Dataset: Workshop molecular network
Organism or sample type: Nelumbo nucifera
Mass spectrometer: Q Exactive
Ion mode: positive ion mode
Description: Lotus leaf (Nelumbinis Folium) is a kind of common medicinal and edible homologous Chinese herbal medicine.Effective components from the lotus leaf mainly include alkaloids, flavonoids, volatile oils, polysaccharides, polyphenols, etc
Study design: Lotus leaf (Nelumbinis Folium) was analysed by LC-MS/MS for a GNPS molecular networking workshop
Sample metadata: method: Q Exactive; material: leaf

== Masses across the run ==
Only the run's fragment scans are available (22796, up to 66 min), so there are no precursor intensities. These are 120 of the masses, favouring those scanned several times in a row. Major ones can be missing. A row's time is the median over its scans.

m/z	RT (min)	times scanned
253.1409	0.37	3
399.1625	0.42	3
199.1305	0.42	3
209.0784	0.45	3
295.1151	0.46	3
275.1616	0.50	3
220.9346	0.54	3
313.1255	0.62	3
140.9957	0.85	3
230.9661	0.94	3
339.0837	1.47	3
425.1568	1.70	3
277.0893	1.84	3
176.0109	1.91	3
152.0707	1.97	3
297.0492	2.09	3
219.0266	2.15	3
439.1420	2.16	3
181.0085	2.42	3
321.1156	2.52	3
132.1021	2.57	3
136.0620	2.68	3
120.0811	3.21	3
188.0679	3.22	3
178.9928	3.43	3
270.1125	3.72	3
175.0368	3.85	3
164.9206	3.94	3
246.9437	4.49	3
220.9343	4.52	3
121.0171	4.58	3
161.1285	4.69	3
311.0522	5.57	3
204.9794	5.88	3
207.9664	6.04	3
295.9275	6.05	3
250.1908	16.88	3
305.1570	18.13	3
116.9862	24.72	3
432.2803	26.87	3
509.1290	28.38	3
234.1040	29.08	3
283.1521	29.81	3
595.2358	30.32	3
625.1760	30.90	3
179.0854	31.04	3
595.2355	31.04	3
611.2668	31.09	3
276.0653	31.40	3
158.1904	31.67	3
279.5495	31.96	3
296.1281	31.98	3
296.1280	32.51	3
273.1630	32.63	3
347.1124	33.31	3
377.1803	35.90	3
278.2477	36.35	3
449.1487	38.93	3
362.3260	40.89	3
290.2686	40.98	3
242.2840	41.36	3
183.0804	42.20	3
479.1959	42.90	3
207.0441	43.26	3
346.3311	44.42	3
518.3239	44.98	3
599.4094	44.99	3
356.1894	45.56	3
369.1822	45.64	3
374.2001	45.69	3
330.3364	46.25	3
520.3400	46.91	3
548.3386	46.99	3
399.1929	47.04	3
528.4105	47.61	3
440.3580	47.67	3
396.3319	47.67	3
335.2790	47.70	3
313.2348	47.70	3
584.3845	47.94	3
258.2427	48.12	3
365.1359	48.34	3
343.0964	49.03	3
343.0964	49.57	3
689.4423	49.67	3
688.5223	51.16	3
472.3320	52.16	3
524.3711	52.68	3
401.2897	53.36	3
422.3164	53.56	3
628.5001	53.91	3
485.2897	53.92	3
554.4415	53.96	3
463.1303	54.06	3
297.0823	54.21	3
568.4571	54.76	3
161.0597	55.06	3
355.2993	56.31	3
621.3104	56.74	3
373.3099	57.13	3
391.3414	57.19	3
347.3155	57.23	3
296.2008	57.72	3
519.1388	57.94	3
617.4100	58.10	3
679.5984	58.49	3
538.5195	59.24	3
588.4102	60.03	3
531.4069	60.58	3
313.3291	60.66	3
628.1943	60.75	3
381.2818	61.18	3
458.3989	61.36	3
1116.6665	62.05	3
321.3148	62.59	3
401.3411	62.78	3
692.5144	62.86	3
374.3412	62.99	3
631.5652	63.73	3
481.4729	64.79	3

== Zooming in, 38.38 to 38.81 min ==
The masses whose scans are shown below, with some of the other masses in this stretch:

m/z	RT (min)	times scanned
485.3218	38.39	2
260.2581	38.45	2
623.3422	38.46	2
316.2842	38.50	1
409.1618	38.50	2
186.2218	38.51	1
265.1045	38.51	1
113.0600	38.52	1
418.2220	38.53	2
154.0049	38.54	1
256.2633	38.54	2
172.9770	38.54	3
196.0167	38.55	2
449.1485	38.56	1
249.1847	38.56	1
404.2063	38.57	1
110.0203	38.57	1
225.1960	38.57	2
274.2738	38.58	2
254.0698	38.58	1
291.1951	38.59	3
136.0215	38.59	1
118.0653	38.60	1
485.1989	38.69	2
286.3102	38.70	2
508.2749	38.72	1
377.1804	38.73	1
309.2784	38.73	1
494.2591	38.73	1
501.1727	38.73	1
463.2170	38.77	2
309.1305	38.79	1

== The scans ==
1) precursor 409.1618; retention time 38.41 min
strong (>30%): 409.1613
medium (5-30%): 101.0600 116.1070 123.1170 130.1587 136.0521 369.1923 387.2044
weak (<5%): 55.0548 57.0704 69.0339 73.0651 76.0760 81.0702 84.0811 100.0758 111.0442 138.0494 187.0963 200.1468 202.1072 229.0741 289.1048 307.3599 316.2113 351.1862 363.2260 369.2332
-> Low-mass fragments fit 130.1587 C8H20N+, 123.1170 C9H15+, 116.1070 C6H14NO+, 111.0442 C6H7O2+, 101.0600 C5H9O2+, 100.0758 C5H10NO+, 84.0811 C5H10N+, 81.0702 C6H9+, 76.0760 C3H10NO+, 73.0651 C4H9O+, 69.0339 C4H5O+, 57.0704 C4H9+. No formula scored well. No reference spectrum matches.

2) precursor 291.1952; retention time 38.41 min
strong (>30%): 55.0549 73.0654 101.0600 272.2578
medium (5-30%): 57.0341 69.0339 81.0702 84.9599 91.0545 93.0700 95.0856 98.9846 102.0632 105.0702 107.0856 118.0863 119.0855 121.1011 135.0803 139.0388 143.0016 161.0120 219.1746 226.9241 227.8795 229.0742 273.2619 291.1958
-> Ion formula C18H27O3+; adduct and structure open. Confidence 0.99.
Peaks: 291.1958 C18H27O3+ (precursor); 219.1746 C15H23O+ loss of C3H4O2; 139.0388 C7H7O3+; 135.0803 C9H11O+; 121.1011 C9H13+; 119.0855 C9H11+; 107.0856 C8H11+; 105.0702 C8H9+; 101.0600 C5H9O2+; 95.0856 C7H11+; 93.0700 C7H9+; 91.0545 C7H7+; 81.0702 C6H9+; 73.0654 C4H9O+; 69.0339 C4H5O+; 57.0341 C3H5O+; 55.0549 C4H7+

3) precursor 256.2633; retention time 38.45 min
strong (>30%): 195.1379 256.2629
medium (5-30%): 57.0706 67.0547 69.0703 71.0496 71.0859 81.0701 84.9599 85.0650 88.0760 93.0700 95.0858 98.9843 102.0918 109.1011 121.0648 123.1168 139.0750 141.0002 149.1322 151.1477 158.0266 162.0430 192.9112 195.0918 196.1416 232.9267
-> Ion formula probably C16H34NO+. Another ion of the same compound would help confirm this.

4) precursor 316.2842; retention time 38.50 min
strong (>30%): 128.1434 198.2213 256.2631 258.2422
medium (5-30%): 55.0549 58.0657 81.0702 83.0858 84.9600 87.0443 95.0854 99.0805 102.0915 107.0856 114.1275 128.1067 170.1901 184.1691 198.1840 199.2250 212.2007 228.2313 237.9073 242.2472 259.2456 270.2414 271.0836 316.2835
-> Ion formula C18H38NO3+; adduct and structure open. Confidence 1.00.
Peaks: 316.2835 C18H38NO3+ (precursor); 258.2422 C15H32NO2+ loss of C3H6O; 256.2631 C16H34NO+ loss of C2H4O2; 242.2472 C15H32NO+ loss of C3H6O2; 212.2007 C13H26NO+; 198.2213 C13H28N+; 184.1691 C11H22NO+; 170.1901 C11H24N+; 128.1434 C8H18N+; 128.1067 C7H14NO+; 114.1275 C7H16N+; 107.0856 C8H11+; 102.0915 C5H12NO+; 99.0805 C6H11O+; 95.0854 C7H11+; 87.0443 C4H7O2+; 83.0858 C6H11+; 81.0702 C6H9+; 58.0657 C3H8N+; 55.0549 C4H7+

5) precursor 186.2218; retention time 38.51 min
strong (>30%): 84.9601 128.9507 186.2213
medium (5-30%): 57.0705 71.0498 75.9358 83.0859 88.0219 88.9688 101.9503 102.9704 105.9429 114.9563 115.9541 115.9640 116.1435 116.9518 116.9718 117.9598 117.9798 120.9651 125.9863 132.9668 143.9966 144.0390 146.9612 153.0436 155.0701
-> Reads as inorganic or metal-containing ion. Confidence 0.80.

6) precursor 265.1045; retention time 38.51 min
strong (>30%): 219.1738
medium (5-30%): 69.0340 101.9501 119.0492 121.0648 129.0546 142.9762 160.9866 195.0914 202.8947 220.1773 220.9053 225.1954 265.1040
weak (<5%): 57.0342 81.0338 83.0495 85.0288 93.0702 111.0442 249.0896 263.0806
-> Low-mass fragments fit 129.0546 C6H9O3+, 121.0648 C8H9O+, 69.0340 C4H5O+. No formula scored well. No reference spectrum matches.

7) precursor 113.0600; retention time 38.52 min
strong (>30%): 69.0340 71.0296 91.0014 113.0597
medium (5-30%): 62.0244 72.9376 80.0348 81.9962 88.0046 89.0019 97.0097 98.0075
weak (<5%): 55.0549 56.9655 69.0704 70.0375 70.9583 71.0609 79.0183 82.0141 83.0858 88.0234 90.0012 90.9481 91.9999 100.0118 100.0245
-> Ion formula probably C6H9O2+. Possibly formed in the source.

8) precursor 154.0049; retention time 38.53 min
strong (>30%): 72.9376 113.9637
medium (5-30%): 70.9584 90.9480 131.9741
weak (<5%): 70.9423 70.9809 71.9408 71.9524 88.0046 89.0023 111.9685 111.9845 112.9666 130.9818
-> Reads as inorganic or metal-containing ion. Confidence 0.80.

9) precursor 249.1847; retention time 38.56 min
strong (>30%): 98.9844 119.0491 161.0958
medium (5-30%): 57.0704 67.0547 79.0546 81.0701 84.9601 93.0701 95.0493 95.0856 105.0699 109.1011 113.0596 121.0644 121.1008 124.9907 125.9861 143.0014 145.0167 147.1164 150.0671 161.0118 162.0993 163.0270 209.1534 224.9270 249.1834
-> Likely formula C16H24O2 ([M+H]+, ion C16H25O2+). Some main peaks are unassigned, so the spectrum may be mixed.

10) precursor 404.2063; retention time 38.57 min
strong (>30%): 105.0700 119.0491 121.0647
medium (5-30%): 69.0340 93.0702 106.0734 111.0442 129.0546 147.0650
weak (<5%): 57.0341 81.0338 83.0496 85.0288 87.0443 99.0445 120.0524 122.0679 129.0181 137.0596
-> Likely formula C22H26O6 ([M+NH4]+, ion C22H30NO6+). Confidence 0.96.
Ranked candidates for C22H26O6 [M+NH4]+: 0.47 Cc1ccc(C2OC3COC(c4ccc(C)cc4)OC3C(C(O)CO)O2)cc1; 0.09 Cc1ccc(C2OCC(C(O)C(O)C3COC(c4ccc(C)cc4)O3)O2)cc1; 0.04 Cc1ccccc1C1OC2COC(c3ccccc3C)OC2C(C(O)CO)O1; 0.03 Cc1ccc(C2OCC(C3OC(c4ccc(C)cc4)OC3C(O)CO)O2)cc1; 0.37 none of these
Peaks: 147.0650 C6H11O4+; 129.0546 C6H9O3+; 121.0647 C8H9O+; 119.0491 C8H7O+; 111.0442 C6H7O2+; 105.0700 C8H9+; 93.0702 C7H9+; 69.0340 C4H5O+

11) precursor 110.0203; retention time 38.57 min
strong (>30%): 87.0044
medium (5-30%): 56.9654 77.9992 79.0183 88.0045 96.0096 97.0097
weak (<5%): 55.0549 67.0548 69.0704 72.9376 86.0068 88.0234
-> Reads as inorganic or metal-containing ion. Confidence 0.91.

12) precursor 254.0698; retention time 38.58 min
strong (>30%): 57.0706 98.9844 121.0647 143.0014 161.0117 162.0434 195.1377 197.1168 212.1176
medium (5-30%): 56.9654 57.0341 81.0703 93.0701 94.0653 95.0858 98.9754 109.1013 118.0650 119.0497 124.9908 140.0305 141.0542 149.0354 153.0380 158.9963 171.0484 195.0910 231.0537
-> Low-mass fragments fit 121.0647 C8H9O+, 118.0650 C8H8N+, 109.1013 C8H13+, 95.0858 C7H11+, 94.0653 C6H8N+, 93.0701 C7H9+, 81.0703 C6H9+. No formula scored well. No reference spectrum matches.

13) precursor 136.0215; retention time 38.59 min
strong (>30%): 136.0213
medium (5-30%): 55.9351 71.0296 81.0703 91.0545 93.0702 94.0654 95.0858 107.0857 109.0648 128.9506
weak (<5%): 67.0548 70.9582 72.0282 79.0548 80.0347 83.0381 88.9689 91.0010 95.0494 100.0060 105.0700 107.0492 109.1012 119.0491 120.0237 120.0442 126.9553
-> Ion formula probably C7H6NS+. This spectrum alone may not be enough to confirm it.

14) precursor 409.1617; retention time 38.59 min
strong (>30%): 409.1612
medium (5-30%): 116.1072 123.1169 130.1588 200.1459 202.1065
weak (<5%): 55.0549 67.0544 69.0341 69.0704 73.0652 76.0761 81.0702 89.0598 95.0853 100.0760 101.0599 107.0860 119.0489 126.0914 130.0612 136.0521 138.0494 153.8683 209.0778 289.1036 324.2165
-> Ion formula C22H26NaO6+; adduct and structure open. Another ion of the same compound would help confirm this.

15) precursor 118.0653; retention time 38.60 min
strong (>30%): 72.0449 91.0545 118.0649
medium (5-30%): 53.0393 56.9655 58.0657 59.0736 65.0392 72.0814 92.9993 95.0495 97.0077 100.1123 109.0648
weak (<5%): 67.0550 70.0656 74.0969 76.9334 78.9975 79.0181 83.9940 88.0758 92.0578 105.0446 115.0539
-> Ion formula C8H8N+; adduct and structure open. Confidence 0.90.
Peaks: 118.0649 C8H8N+ (precursor); 91.0545 C7H7+ loss of HCN; 65.0392 C5H5+ loss of C3H3N; 53.0393 C4H5+ loss of C4H3N

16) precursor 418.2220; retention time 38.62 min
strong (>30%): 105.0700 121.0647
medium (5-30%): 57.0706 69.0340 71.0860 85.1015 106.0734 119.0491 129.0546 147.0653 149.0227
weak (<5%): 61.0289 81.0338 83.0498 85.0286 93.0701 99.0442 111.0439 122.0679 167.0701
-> Ion formula probably C23H32NO6+. Confidence 0.67.
Peaks: 149.0227 C8H5O3+; 147.0653 C6H11O4+; 129.0546 C6H9O3+; 121.0647 C8H9O+; 119.0491 C8H7O+; 105.0700 C8H9+; 85.1015 C6H13+; 71.0860 C5H11+; 69.0340 C4H5O+; 57.0706 C4H9+

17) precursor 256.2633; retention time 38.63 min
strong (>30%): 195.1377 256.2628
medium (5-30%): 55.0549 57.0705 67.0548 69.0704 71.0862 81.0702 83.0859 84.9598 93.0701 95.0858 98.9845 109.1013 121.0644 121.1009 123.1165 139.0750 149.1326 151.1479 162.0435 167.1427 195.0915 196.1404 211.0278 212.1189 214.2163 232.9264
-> Ion formula probably C16H34NO+. Another ion of the same compound would help confirm this.

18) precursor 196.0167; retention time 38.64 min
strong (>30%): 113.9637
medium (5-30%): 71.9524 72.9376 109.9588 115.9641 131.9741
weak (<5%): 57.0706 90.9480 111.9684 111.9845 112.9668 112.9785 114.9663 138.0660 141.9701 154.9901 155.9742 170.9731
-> Reads as inorganic or metal-containing ion. Confidence 0.80.

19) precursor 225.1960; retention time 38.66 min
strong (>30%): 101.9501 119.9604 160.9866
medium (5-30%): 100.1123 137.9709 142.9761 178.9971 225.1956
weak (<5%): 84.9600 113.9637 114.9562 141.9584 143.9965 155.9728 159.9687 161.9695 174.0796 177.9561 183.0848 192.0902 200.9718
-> Ion formula C13H25N2O+; adduct and structure open. Some main peaks are unassigned, so the spectrum may be mixed.

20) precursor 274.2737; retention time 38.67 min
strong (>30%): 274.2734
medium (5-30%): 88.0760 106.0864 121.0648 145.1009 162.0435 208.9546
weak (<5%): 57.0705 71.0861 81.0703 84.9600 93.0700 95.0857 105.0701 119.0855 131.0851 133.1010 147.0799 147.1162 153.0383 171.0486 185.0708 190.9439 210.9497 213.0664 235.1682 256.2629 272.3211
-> Ion formula C16H36NO2+; adduct and structure open.

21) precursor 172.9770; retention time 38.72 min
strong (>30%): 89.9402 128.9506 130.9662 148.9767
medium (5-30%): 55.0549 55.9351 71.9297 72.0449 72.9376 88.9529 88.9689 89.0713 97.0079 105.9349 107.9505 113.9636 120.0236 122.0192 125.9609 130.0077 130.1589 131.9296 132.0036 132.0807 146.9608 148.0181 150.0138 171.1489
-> Reads as inorganic or metal-containing ion. Confidence 0.80.

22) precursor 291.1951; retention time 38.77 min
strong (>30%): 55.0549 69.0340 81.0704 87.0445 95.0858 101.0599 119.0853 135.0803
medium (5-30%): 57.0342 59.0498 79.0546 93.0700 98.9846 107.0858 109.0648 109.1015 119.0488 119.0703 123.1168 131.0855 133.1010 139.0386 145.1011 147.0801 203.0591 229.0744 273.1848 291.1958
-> Ion formula C18H27O3+; adduct and structure open. Confidence 1.00.
Peaks: 291.1958 C18H27O3+ (precursor); 273.1848 C18H25O2+ loss of H2O; 147.0801 C10H11O+; 145.1011 C11H13+; 139.0386 C7H7O3+; 135.0803 C9H11O+; 133.1010 C10H13+; 131.0855 C10H11+; 123.1168 C9H15+; 119.0853 C9H11+; 119.0703 C5H11O3+; 119.0488 C8H7O+; 109.1015 C8H13+; 109.0648 C7H9O+; 107.0858 C8H11+; 101.0599 C5H9O2+; 95.0858 C7H11+; 93.0700 C7H9+; 87.0445 C4H7O2+; 81.0704 C6H9+; 79.0546 C6H7+; 69.0340 C4H5O+; 59.0498 C3H7O+; 57.0342 C3H5O+; 55.0549 C4H7+

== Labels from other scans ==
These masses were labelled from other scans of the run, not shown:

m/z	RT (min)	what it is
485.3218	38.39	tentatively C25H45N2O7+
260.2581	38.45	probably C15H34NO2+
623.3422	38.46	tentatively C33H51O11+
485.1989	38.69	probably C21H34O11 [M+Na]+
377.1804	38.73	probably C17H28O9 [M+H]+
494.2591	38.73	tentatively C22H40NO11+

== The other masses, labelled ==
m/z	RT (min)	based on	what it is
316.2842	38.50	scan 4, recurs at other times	C18H38NO3+ (perhaps background, or a peak's tail)
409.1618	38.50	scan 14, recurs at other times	probably C22H26NaO6+ (perhaps background, or a peak's tail)
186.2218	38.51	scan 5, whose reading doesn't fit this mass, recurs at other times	unassigned (perhaps background, or a peak's tail)
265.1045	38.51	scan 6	unassigned
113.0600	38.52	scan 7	tentatively C6H9O2+
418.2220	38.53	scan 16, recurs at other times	tentatively C23H32NO6+ (perhaps background, or a peak's tail)
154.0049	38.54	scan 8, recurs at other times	probably an inorganic or metal-containing ion (perhaps background, or a peak's tail)
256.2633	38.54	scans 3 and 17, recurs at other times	tentatively C16H34NO+ (perhaps background, or a peak's tail)
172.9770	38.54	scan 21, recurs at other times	probably an inorganic or metal-containing ion (perhaps background, or a peak's tail)
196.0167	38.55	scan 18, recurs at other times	probably an inorganic or metal-containing ion (perhaps background, or a peak's tail)
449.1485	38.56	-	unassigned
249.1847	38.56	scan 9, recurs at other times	probably C16H24O2 [M+H]+ (the spectrum may be mixed) (perhaps background, or a peak's tail)
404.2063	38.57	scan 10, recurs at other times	probably C22H26O6 [M+NH4]+ (perhaps background, or a peak's tail)
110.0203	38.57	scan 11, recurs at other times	probably an inorganic or metal-containing ion (perhaps background, or a peak's tail)
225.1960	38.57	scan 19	probably C13H25N2O+ (the spectrum may be mixed)
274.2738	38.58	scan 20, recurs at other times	probably C16H36NO2+ (perhaps background, or a peak's tail)
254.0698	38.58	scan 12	unassigned
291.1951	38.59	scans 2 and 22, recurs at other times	C18H27O3+ (perhaps background, or a peak's tail)
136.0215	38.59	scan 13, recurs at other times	tentatively C7H6NS+ (perhaps background, or a peak's tail)
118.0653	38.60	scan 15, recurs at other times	C8H8N+ (perhaps background, or a peak's tail)
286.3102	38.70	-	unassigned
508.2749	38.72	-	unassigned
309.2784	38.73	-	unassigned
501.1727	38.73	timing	probably [M+K]+ of the molecule that gives 485.1989 (C21H34O11)
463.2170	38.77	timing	probably [M+H]+ of the molecule that gives 485.1989 (C21H34O11)
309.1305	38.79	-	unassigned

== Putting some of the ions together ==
- At 38.69 min, 3 masses probably come from one molecule, C21H34O11: 485.1989 [M+Na]+, 463.2170 [M+H]+ and 501.1727 [M+K]+.